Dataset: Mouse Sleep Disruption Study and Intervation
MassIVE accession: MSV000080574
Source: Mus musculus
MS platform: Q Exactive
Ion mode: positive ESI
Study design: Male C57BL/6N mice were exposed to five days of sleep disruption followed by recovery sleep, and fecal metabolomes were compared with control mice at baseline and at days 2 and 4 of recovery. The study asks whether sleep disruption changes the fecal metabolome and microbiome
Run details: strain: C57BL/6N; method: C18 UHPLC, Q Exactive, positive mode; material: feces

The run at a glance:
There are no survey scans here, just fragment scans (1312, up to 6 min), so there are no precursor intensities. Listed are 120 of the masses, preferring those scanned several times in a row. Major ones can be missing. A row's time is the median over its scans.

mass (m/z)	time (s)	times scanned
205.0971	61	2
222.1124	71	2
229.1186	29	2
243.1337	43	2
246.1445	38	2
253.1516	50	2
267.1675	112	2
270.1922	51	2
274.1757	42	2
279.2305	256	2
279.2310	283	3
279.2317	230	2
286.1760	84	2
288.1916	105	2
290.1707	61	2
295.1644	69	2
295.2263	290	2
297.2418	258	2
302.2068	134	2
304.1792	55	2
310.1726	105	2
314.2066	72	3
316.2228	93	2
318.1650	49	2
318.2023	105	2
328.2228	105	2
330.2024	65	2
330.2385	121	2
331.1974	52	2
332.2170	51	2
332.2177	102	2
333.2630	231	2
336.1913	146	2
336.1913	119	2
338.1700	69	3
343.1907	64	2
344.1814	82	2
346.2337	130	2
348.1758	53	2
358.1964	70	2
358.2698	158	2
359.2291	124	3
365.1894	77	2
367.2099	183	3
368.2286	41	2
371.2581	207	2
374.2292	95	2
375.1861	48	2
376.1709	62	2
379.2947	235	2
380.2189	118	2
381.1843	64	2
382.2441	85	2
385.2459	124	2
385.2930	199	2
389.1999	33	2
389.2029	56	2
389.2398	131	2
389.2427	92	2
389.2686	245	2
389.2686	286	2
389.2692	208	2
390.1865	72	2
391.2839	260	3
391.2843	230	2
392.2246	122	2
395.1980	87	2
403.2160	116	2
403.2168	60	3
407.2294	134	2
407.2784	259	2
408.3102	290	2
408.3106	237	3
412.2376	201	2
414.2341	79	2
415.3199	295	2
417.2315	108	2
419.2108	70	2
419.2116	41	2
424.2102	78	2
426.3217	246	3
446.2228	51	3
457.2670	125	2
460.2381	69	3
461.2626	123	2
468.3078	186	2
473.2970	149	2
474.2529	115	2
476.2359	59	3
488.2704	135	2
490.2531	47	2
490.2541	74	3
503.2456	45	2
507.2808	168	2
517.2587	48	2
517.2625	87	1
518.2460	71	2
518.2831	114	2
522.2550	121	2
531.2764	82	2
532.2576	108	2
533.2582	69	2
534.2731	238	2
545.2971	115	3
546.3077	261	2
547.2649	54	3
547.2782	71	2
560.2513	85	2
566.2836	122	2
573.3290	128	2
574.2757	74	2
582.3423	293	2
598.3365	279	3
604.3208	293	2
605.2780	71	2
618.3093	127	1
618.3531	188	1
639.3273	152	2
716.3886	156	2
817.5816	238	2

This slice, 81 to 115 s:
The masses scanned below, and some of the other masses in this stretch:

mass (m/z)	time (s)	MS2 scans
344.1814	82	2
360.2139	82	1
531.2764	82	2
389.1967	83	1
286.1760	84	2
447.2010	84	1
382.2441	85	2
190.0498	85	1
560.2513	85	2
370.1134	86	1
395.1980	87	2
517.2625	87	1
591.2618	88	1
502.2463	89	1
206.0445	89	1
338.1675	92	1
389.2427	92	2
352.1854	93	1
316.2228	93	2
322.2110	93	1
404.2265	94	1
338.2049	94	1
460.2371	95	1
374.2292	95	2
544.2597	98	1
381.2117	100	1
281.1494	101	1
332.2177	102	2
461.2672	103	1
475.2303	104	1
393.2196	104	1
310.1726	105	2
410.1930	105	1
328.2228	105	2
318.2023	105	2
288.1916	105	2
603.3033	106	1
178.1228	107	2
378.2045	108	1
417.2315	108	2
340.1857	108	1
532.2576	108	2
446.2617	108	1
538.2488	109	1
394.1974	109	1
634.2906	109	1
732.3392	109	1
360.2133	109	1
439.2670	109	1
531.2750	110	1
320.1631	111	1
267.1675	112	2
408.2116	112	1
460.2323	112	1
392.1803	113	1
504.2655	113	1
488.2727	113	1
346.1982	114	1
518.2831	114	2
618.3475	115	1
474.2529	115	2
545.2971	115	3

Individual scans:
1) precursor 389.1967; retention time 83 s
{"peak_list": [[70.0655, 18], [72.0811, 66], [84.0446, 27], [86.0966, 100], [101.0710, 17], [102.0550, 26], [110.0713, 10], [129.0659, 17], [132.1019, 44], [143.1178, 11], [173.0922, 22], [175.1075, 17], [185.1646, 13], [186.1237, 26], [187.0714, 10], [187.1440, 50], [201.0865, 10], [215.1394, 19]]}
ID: Low-mass fragments fit 129.0659 C5H9N2O2+, 102.0550 C4H8NO2+, 101.0710 C4H9N2O+, 86.0966 C5H12N+, 84.0446 C4H6NO+, 72.0811 C4H10N+, 70.0655 C4H8N+. Commonly read as 86.0966 (leucine or isoleucine immonium), 84.0446 (glutamate or glutamine fragment), 70.0655 (proline immonium), though other structures fit.

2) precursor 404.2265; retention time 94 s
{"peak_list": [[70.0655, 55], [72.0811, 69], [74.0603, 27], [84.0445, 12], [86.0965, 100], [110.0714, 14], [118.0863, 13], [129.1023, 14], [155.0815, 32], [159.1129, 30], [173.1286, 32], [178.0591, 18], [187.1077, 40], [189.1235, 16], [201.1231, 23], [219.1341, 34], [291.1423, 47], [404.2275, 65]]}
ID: Tentatively CCC(C)C(NC(=O)C(Cc1cnc[nH]1)NC(=O)C(N)CC(C)C)C(=O)O or a related isomer (C18H31N5O4, [M+Na]+). Likely class: Polypeptides. Another ion of the same compound would help confirm this.
Assigned peaks:
  404.2275 = C18H31N5NaO4+ precursor
  291.1423 = C12H20N4NaO3+
  219.1341 = C9H19N2O4+
  201.1231 = C9H17N2O3+
  189.1235 = C8H17N2O3+
  187.1077 = C8H15N2O3+
  178.0591 = C6H9N3NaO2+
  173.1286 = C8H17N2O2+
  159.1129 = C7H15N2O2+
  155.0815 = C7H11N2O2+
  129.1023 = C6H13N2O+
  118.0863 = C5H12NO2+
  110.0714 = C5H8N3+
  86.0965 = C5H12N+
  84.0445 = C4H6NO+
  74.0603 = C3H8NO+
  72.0811 = C4H10N+
  70.0655 = C4H8N+

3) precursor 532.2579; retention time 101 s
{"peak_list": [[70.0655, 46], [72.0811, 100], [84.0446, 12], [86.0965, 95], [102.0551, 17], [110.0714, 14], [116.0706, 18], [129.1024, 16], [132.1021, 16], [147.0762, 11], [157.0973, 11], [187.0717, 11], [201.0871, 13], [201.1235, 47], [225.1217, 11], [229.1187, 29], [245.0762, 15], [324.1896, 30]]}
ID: Ion C22H38N5O10+, likely [M+H]+ of C22H37N5O10; structure open. This scan alone may not settle the call.
Assigned peaks:
  245.0762 = C9H13N2O6+
  229.1187 = C10H17N2O4+
  201.1235 = C9H17N2O3+
  201.0871 = C8H13N2O4+
  187.0717 = C7H11N2O4+
  157.0973 = C7H13N2O2+
  147.0762 = C5H11N2O3+
  132.1021 = C6H14NO2+
  129.1024 = C6H13N2O+
  116.0706 = C5H10NO2+
  110.0714 = C5H8N3+
  102.0551 = C4H8NO2+
  86.0965 = C5H12N+
  84.0446 = C4H6NO+
  72.0811 = C4H10N+
  70.0655 = C4H8N+

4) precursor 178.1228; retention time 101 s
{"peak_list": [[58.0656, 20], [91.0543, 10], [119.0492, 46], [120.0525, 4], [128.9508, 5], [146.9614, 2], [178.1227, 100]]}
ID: Likely trimethyl(phenacyl)azanium, C[N+](C)(C)CC(=O)c1ccccc1 (C11H16NO, [M]+). This scan alone may not settle the call.
Assigned peaks:
  178.1227 = C11H16NO+ precursor
  119.0492 = C8H7O+ from *CC(=O)c1ccccc1
  91.0543 = C7H7+ (C4H9NO lost)
  58.0656 = C3H8N+ dimethyliminium
Structure candidates for C11H16NO [M]+, most likely first:
  trimethyl(phenacyl)azanium, C[N+](C)(C)CC(=O)c1ccccc1 (0.72)
  something else (0.28)

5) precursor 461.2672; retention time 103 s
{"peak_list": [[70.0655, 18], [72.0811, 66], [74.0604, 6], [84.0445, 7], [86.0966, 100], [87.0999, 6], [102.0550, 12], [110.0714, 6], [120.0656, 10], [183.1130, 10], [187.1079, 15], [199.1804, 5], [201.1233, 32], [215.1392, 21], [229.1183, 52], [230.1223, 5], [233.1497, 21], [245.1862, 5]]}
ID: Candidate ion formulas, none certain: C22H41N2O6S+ 0.16. Low-mass fragments fit 102.0550 C4H8NO2+, 86.0966 C5H12N+, 84.0445 C4H6NO+, 74.0604 C3H8NO+, 72.0811 C4H10N+, 70.0655 C4H8N+. Commonly read as 86.0966 (leucine or isoleucine immonium), 70.0655 (proline immonium), though other structures fit.

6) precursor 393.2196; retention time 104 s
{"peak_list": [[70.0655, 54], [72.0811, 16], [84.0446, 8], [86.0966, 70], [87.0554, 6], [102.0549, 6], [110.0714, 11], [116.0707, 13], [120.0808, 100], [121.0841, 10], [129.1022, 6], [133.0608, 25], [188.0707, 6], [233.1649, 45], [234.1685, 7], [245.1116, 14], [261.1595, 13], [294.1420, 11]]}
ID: Candidate ion formulas, none certain: C21H33N2O3S+ 0.21. Low-mass fragments fit 116.0707 C5H10NO2+, 102.0549 C4H8NO2+, 87.0554 C3H7N2O+, 86.0966 C5H12N+, 84.0446 C4H6NO+, 72.0811 C4H10N+, 70.0655 C4H8N+. Commonly read as 86.0966 (leucine or isoleucine immonium), 70.0655 (proline immonium), though other structures fit.

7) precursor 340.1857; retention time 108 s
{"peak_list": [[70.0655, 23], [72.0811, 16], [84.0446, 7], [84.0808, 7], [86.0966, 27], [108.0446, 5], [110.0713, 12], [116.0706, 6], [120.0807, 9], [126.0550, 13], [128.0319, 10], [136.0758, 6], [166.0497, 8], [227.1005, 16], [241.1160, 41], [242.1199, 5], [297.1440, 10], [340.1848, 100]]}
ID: Ion C14H27N3NaO5+, likely [M+Na]+ of C14H27N3O5; structure open.
Assigned peaks:
  340.1848 = C14H27N3NaO5+ precursor
  241.1160 = C9H18N2NaO4+ (C5H9NO lost)
  227.1005 = C8H16N2NaO4+
  166.0497 = C8H8NO3+
  136.0758 = C8H10NO+
  128.0319 = C3H7NNaO3+
  126.0550 = C6H8NO2+
  116.0706 = C5H10NO2+
  110.0713 = C5H8N3+
  108.0446 = C6H6NO+
  86.0966 = C5H12N+
  84.0808 = C5H10N+
  84.0446 = C4H6NO+
  72.0811 = C4H10N+
  70.0655 = C4H8N+

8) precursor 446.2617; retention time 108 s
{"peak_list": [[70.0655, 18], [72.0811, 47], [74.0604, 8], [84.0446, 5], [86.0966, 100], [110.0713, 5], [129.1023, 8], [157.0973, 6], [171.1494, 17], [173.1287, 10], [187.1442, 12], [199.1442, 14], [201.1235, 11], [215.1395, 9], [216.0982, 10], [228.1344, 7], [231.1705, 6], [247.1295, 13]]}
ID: Ion formula probably C19H36N5O7+. This scan alone may not settle the call.
Assigned peaks:
  247.1295 = C10H19N2O5+
  231.1705 = C11H23N2O3+
  228.1344 = C10H18N3O3+
  216.0982 = C8H14N3O4+
  215.1395 = C10H19N2O3+
  201.1235 = C9H17N2O3+
  199.1442 = C10H19N2O2+
  187.1442 = C9H19N2O2+
  173.1287 = C8H17N2O2+
  171.1494 = C9H19N2O+
  157.0973 = C7H13N2O2+
  129.1023 = C6H13N2O+
  110.0713 = C5H8N3+
  86.0966 = C5H12N+
  84.0446 = C4H6NO+
  74.0604 = C3H8NO+
  72.0811 = C4H10N+
  70.0655 = C4H8N+

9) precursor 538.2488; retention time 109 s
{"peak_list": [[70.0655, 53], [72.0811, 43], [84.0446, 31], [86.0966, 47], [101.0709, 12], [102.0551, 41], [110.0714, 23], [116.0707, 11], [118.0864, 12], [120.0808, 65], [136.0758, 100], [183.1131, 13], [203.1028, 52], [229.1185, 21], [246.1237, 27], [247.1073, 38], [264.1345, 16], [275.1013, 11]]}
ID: Ion C24H36N5O9+, likely [M+H]+ of C24H35N5O9; structure open.
Assigned peaks:
  264.1345 = C13H18N3O3+
  247.1073 = C13H15N2O3+
  246.1237 = C13H16N3O2+
  229.1185 = C10H17N2O4+
  203.1028 = C8H15N2O4+
  183.1131 = C9H15N2O2+
  136.0758 = C8H10NO+
  118.0864 = C5H12NO2+
  116.0707 = C5H10NO2+
  110.0714 = C5H8N3+
  102.0551 = C4H8NO2+
  101.0709 = C4H9N2O+
  86.0966 = C5H12N+
  84.0446 = C4H6NO+
  72.0811 = C4H10N+
  70.0655 = C4H8N+
Structure candidates for C24H35N5O9 [M+H]+, most likely first:
  CC(O)C(NC(=O)C(N)CO)C(=O)NC(Cc1ccccc1)C(=O)N1CCCC1C(=O)NC(CO)C(=O)O (in silico) (0.11)
  something else (0.89)

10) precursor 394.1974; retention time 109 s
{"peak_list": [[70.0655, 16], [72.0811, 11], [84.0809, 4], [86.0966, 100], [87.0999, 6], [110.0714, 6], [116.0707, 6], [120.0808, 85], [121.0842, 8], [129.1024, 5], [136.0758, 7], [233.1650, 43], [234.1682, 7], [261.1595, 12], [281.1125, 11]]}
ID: Ion C19H28N3O6+, likely [M+H]+ of C19H27N3O6; structure open.
Assigned peaks:
  281.1125 = C13H17N2O5+
  261.1595 = C15H21N2O2+
  233.1650 = C14H21N2O+
  136.0758 = C8H10NO+
  129.1024 = C6H13N2O+
  116.0707 = C5H10NO2+
  110.0714 = C5H8N3+
  86.0966 = C5H12N+
  84.0809 = C5H10N+
  72.0811 = C4H10N+
  70.0655 = C4H8N+
Structure candidates for C19H27N3O6 [M+H]+, most likely first:
  Ile-Phe-Asp, CCC(C)C(N)C(=O)NC(Cc1ccccc1)C(=O)NC(CC(=O)O)C(=O)O (0.24)
  Leu-Phe-Asp, CC(C)CC(N)C(=O)NC(Cc1ccccc1)C(=O)NC(CC(=O)O)C(=O)O (0.05)
  something else (0.71)

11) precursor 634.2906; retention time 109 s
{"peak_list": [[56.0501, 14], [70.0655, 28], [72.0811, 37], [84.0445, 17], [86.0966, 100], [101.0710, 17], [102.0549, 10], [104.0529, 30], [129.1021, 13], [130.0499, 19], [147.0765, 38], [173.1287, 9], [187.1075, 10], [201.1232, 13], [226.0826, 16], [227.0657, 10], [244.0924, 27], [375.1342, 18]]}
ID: Low-mass fragments fit 147.0765 C5H11N2O3+, 130.0499 C5H8NO3+, 102.0549 C4H8NO2+, 101.0710 C4H9N2O+, 86.0966 C5H12N+, 84.0445 C4H6NO+, 72.0811 C4H10N+, 70.0655 C4H8N+, 56.0501 C3H6N+. Commonly read as 86.0966 (leucine or isoleucine immonium), 84.0445 (glutamate or glutamine fragment), 70.0655 (proline immonium), though other structures fit.

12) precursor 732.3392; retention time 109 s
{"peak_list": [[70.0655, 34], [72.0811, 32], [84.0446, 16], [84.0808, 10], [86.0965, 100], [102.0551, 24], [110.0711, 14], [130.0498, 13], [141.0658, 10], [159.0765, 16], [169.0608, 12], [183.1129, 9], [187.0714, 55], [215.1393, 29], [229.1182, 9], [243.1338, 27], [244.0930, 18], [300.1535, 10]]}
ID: Low-mass fragments fit 159.0765 C6H11N2O3+, 141.0658 C6H9N2O2+, 130.0498 C5H8NO3+, 110.0711 C5H8N3+, 102.0551 C4H8NO2+, 86.0965 C5H12N+, 84.0808 C5H10N+, 84.0446 C4H6NO+, 72.0811 C4H10N+, 70.0655 C4H8N+. Commonly read as 86.0965 (leucine or isoleucine immonium), 84.0446 (glutamate or glutamine fragment), 70.0655 (proline immonium), though other structures fit.

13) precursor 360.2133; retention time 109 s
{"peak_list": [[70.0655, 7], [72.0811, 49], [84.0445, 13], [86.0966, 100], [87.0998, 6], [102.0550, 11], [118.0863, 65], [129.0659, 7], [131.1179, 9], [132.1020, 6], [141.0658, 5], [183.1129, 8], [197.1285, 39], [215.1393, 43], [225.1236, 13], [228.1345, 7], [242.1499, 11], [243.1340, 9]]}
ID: Tentatively Glu-Ile-Val, CCC(C)C(NC(=O)C(N)CCC(=O)O)C(=O)NC(C(=O)O)C(C)C or a related isomer (C16H29N3O6, [M+H]+). Likely class: Polypeptides.
Assigned peaks:
  243.1340 = C11H19N2O4+
  242.1499 = C11H20N3O3+
  228.1345 = C10H18N3O3+
  225.1236 = C11H17N2O3+
  215.1393 = C10H19N2O3+
  197.1285 = C10H17N2O2+
  183.1129 = C9H15N2O2+
  141.0658 = C6H9N2O2+
  132.1020 = C6H14NO2+
  131.1179 = C6H15N2O+
  129.0659 = C5H9N2O2+
  118.0863 = C5H12NO2+
  102.0550 = C4H8NO2+
  86.0966 = C5H12N+
  84.0445 = C4H6NO+
  72.0811 = C4H10N+
  70.0655 = C4H8N+
Structure candidates for C16H29N3O6 [M+H]+, most likely first:
  Glu-Ile-Val, CCC(C)C(NC(=O)C(N)CCC(=O)O)C(=O)NC(C(=O)O)C(C)C (0.34)
  Glu-Leu-Val, CC(C)CC(NC(=O)C(N)CCC(=O)O)C(=O)NC(C(=O)O)C(C)C (0.09)
  something else (0.57)

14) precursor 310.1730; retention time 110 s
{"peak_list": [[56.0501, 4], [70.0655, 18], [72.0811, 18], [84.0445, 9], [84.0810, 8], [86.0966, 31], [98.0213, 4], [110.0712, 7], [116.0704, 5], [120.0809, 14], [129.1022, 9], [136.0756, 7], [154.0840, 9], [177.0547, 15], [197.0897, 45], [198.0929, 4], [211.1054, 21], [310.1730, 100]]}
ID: Ion C13H25N3NaO4+, likely [M+Na]+ of C13H25N3O4; structure open.
Assigned peaks:
  310.1730 = C13H25N3NaO4+ precursor
  211.1054 = C8H16N2NaO3+ (C5H9NO lost)
  197.0897 = C7H14N2NaO3+
  154.0840 = C6H13NNaO2+
  136.0756 = C8H10NO+
  129.1022 = C6H13N2O+
  116.0704 = C5H10NO2+
  110.0712 = C5H8N3+
  98.0213 = C2H5NNaO2+
  86.0966 = C5H12N+
  84.0810 = C5H10N+
  84.0445 = C4H6NO+
  72.0811 = C4H10N+
  70.0655 = C4H8N+
  56.0501 = C3H6N+
Structure candidates for C13H25N3O4 [M+Na]+, most likely first:
  Ile-Gly-Val, CCC(C)C(N)C(=O)NCC(=O)NC(C(=O)O)C(C)C (0.13)
  something else (0.87)

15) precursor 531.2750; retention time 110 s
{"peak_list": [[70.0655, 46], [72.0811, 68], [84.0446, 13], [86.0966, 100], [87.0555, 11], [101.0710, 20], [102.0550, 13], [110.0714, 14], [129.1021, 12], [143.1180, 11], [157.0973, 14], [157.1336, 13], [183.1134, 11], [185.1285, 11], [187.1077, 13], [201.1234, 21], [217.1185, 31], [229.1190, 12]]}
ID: Ion formula probably C22H39N6O9+. This scan alone may not settle the call.
Assigned peaks:
  201.1234 = C9H17N2O3+
  187.1077 = C8H15N2O3+
  185.1285 = C9H17N2O2+
  183.1134 = C9H15N2O2+
  157.1336 = C8H17N2O+
  157.0973 = C7H13N2O2+
  143.1180 = C7H15N2O+
  129.1021 = C6H13N2O+
  110.0714 = C5H8N3+
  102.0550 = C4H8NO2+
  101.0710 = C4H9N2O+
  87.0555 = C3H7N2O+
  86.0966 = C5H12N+
  84.0446 = C4H6NO+
  72.0811 = C4H10N+
  70.0655 = C4H8N+

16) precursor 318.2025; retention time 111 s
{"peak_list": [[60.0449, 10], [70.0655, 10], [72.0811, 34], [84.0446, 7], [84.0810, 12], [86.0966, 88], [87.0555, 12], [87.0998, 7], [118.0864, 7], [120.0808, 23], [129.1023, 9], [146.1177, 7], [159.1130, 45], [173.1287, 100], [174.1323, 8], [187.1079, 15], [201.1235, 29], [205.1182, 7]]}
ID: Elutes with scan 7, and the two masses fit one molecule, C14H27N3O5, as [M+Na]+ there and [M+H]+ here. That would make the ion C14H28N3O5+.
Assigned peaks:
  205.1182 = C8H17N2O4+
  201.1235 = C9H17N2O3+
  187.1079 = C8H15N2O3+
  173.1287 = C8H17N2O2+
  159.1130 = C7H15N2O2+
  146.1177 = C7H16NO2+
  129.1023 = C6H13N2O+
  118.0864 = C5H12NO2+
  87.0555 = C3H7N2O+
  86.0966 = C5H12N+
  84.0810 = C5H10N+
  84.0446 = C4H6NO+
  72.0811 = C4H10N+
  70.0655 = C4H8N+
  60.0449 = C2H6NO+
Structure candidates for C14H27N3O5 [M+H]+, most likely first:
  Ser-Val-Ile, CCC(C)C(NC(=O)C(NC(=O)C(N)CO)C(C)C)C(=O)O (0.20)
  Ser-Val-Leu, CC(C)CC(NC(=O)C(NC(=O)C(N)CO)C(C)C)C(=O)O (0.15)
  Ser-Leu-Val, CC(C)CC(NC(=O)C(N)CO)C(=O)NC(C(=O)O)C(C)C (0.07)
  something else (0.58)

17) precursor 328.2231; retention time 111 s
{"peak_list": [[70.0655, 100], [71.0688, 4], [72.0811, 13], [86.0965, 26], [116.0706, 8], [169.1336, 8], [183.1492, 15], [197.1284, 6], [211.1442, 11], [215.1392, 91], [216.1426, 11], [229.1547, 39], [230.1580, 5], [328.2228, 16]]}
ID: Ion C16H30N3O4+, likely [M+H]+ of C16H29N3O4; structure open. Likely class: Carboxylic acids and derivatives.
Assigned peaks:
  328.2228 = C16H30N3O4+ precursor
  229.1547 = C11H21N2O3+ (C5H9NO lost)
  215.1392 = C10H19N2O3+
  211.1442 = C11H19N2O2+
  197.1284 = C10H17N2O2+
  183.1492 = C10H19N2O+
  169.1336 = C9H17N2O+
  116.0706 = C5H10NO2+
  86.0965 = C5H12N+
  72.0811 = C4H10N+
  70.0655 = C4H8N+
Structure candidates for C16H29N3O4 [M+H]+, most likely first:
  Ile-Pro-Val, CCC(C)C(N)C(=O)N1CCCC1C(=O)NC(C(=O)O)C(C)C (0.28)
  Leu-Pro-Val, CC(C)CC(N)C(=O)N1CCCC1C(=O)NC(C(=O)O)C(C)C (0.10)
  CCC(C)C(NC(=O)C1CCCN1C(=O)C(N)C(C)C)C(=O)O (0.03)
  something else (0.59)

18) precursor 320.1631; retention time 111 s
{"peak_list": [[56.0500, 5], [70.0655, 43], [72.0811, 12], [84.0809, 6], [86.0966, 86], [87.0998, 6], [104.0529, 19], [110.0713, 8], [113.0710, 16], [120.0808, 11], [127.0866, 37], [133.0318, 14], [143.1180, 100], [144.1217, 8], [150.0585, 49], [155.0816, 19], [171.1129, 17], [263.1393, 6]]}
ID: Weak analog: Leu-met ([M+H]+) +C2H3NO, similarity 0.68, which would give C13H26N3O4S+. Candidate ion formulas, none certain: C13H26N3O4S+ 0.22. Low-mass fragments fit 143.1180 C7H15N2O+, 113.0710 C5H9N2O+, 86.0966 C5H12N+, 84.0809 C5H10N+, 72.0811 C4H10N+, 70.0655 C4H8N+, 56.0500 C3H6N+. Commonly read as 86.0966 (leucine or isoleucine immonium), 70.0655 (proline immonium), though other structures fit.

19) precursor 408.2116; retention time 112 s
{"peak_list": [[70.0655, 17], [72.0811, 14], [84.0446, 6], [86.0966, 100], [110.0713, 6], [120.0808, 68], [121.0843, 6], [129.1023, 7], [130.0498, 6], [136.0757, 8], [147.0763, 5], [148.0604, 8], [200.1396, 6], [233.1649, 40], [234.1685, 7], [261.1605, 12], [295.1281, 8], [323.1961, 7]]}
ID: Ion C20H30N3O6+, likely [M+H]+ of C20H29N3O6; structure open.
Assigned peaks:
  323.1961 = C17H27N2O4+ (C3H3NO2 lost)
  295.1281 = C14H19N2O5+
  261.1605 = C15H21N2O2+
  233.1649 = C14H21N2O+
  200.1396 = C9H18N3O2+
  148.0604 = C5H10NO4+
  147.0763 = C5H11N2O3+
  136.0757 = C8H10NO+
  130.0498 = C5H8NO3+
  129.1023 = C6H13N2O+
  110.0713 = C5H8N3+
  86.0966 = C5H12N+
  84.0446 = C4H6NO+
  72.0811 = C4H10N+
  70.0655 = C4H8N+
Structure candidates for C20H29N3O6 [M+H]+, most likely first:
  Ile-Phe-Glu, CCC(C)C(N)C(=O)NC(Cc1ccccc1)C(=O)NC(CCC(=O)O)C(=O)O (0.17)
  Leu-Phe-Glu, CC(C)CC(N)C(=O)NC(Cc1ccccc1)C(=O)NC(CCC(=O)O)C(=O)O (0.12)
  something else (0.71)

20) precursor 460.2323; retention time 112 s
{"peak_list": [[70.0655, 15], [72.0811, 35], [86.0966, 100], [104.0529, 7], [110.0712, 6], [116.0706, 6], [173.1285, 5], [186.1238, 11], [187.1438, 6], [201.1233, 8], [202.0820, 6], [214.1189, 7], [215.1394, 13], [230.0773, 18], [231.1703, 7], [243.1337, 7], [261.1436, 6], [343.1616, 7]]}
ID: Low-mass fragments fit 116.0706 C5H10NO2+, 86.0966 C5H12N+, 72.0811 C4H10N+, 70.0655 C4H8N+. Commonly read as 70.0655 (proline immonium), though other structures fit.

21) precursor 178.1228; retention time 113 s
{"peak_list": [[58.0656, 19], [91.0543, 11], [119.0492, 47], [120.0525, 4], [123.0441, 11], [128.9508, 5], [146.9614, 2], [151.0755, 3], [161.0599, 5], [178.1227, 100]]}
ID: Likely trimethyl(phenacyl)azanium, C[N+](C)(C)CC(=O)c1ccccc1 (C11H16NO, [M]+). This scan alone may not settle the call.
Assigned peaks:
  178.1227 = C11H16NO+ precursor
  119.0492 = C8H7O+ from *CC(=O)c1ccccc1
  91.0543 = C7H7+ (C4H9NO lost)
  58.0656 = C3H8N+ dimethyliminium
Structure candidates for C11H16NO [M]+, most likely first:
  trimethyl(phenacyl)azanium, C[N+](C)(C)CC(=O)c1ccccc1 (0.72)
  something else (0.28)

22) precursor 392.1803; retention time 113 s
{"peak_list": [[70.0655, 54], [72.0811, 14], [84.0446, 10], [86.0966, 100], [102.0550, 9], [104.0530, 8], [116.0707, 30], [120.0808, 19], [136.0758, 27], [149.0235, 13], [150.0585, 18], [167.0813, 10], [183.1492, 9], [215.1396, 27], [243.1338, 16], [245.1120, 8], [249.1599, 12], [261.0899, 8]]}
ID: Ion formula probably C19H26N3O6+. Another ion of the same compound would help confirm this.
Assigned peaks:
  261.0899 = C18H13O2+
  249.1599 = C14H21N2O2+
  245.1120 = C10H17N2O5+
  243.1338 = C11H19N2O4+
  215.1396 = C10H19N2O3+
  183.1492 = C10H19N2O+
  167.0813 = C8H11N2O2+
  149.0235 = C8H5O3+
  136.0758 = C8H10NO+
  116.0707 = C5H10NO2+
  102.0550 = C4H8NO2+
  86.0966 = C5H12N+
  84.0446 = C4H6NO+
  72.0811 = C4H10N+
  70.0655 = C4H8N+

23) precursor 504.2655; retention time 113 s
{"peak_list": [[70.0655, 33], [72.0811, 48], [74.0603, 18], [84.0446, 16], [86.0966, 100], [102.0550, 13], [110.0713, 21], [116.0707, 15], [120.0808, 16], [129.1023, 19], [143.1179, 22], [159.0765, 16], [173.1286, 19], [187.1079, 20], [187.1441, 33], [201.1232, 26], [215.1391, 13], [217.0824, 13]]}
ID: Ion formula probably C21H38N5O9+. This spectrum alone may not be enough to confirm it.
Assigned peaks:
  217.0824 = C8H13N2O5+
  215.1391 = C10H19N2O3+
  201.1232 = C9H17N2O3+
  187.1441 = C9H19N2O2+
  187.1079 = C8H15N2O3+
  173.1286 = C8H17N2O2+
  159.0765 = C6H11N2O3+
  143.1179 = C7H15N2O+
  129.1023 = C6H13N2O+
  116.0707 = C5H10NO2+
  110.0713 = C5H8N3+
  102.0550 = C4H8NO2+
  86.0966 = C5H12N+
  84.0446 = C4H6NO+
  74.0603 = C3H8NO+
  72.0811 = C4H10N+
  70.0655 = C4H8N+

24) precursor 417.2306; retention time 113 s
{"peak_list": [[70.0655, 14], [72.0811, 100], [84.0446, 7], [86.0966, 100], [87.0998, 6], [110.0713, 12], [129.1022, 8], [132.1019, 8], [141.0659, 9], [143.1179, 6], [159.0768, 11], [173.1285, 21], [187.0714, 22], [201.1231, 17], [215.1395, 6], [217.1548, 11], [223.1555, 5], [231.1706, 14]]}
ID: Low-mass fragments fit 141.0659 C6H9N2O2+, 86.0966 C5H12N+, 84.0446 C4H6NO+, 72.0811 C4H10N+, 70.0655 C4H8N+. Commonly read as 86.0966 (leucine or isoleucine immonium), though other structures fit.

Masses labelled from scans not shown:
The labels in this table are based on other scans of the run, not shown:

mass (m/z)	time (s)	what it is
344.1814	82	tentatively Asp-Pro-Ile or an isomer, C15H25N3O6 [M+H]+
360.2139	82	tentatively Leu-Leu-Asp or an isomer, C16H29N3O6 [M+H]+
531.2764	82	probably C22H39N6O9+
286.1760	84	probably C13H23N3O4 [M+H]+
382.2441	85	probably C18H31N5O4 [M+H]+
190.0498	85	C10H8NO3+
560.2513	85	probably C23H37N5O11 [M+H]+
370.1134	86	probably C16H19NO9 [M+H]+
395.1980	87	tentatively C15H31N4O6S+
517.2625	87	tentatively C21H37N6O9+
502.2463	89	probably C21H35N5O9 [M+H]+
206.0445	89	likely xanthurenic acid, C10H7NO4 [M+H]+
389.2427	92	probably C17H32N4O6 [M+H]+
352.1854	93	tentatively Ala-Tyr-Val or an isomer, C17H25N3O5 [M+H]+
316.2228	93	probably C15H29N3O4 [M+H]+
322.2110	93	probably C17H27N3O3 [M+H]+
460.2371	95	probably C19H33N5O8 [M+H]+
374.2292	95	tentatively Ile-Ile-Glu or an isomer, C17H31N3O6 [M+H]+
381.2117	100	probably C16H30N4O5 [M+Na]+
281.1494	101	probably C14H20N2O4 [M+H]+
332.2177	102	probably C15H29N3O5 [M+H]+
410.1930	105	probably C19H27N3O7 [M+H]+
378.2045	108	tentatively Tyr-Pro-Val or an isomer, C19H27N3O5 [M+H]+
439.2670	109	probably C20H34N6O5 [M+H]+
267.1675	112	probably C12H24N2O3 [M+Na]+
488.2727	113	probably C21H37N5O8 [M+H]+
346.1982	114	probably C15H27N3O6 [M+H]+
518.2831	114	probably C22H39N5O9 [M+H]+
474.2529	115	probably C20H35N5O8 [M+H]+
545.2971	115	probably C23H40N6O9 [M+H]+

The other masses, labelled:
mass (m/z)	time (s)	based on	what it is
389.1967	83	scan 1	not assigned
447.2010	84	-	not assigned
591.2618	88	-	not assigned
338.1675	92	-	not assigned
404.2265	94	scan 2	tentatively CCC(C)C(NC(=O)C(Cc1cnc[nH]1)NC(=O)C(N)CC(C)C)C(=O)O or an isomer, C18H31N5O4 [M+Na]+
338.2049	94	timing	probably [M+Na]+ of the molecule that gives 316.2228 (C15H29N3O4)
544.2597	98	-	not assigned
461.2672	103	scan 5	not assigned
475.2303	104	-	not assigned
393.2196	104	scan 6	not assigned
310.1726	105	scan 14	probably C13H25N3O4 [M+Na]+
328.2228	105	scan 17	probably C16H29N3O4 [M+H]+
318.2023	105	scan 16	probably C14H27N3O5 [M+H]+
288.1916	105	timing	probably [M+H]+ of the molecule that gives 310.1726 (C13H25N3O4)
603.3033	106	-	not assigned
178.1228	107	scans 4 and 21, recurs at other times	likely trimethyl(phenacyl)azanium, C11H16NO [M]+ (perhaps background, or a peak's tail)
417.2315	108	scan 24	not assigned
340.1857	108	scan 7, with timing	probably [M+Na]+ of the molecule that gives 318.2023 (C14H27N3O5)
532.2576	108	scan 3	probably C22H37N5O10 [M+H]+
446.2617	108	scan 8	tentatively C19H36N5O7+
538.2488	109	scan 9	probably C24H35N5O9 [M+H]+
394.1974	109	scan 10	probably C19H27N3O6 [M+H]+
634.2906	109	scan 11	not assigned
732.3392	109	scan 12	not assigned
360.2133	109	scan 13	tentatively Glu-Ile-Val or an isomer, C16H29N3O6 [M+H]+
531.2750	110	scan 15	tentatively C22H39N6O9+
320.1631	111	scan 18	not assigned
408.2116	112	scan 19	probably C20H29N3O6 [M+H]+
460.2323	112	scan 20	not assigned
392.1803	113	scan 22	tentatively C19H26N3O6+
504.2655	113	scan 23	tentatively C21H38N5O9+
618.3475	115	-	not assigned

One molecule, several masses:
- At 93 s, 2 masses probably come from one molecule, C15H29N3O4: 316.2228 [M+H]+ and 338.2049 [M+Na]+.
- At 105 s, 2 masses probably come from one molecule, C13H25N3O4: 310.1726 [M+Na]+ and 288.1916 [M+H]+.
- At 105 s, 2 masses probably come from one molecule, C14H27N3O5: 318.2023 [M+H]+ and 340.1857 [M+Na]+.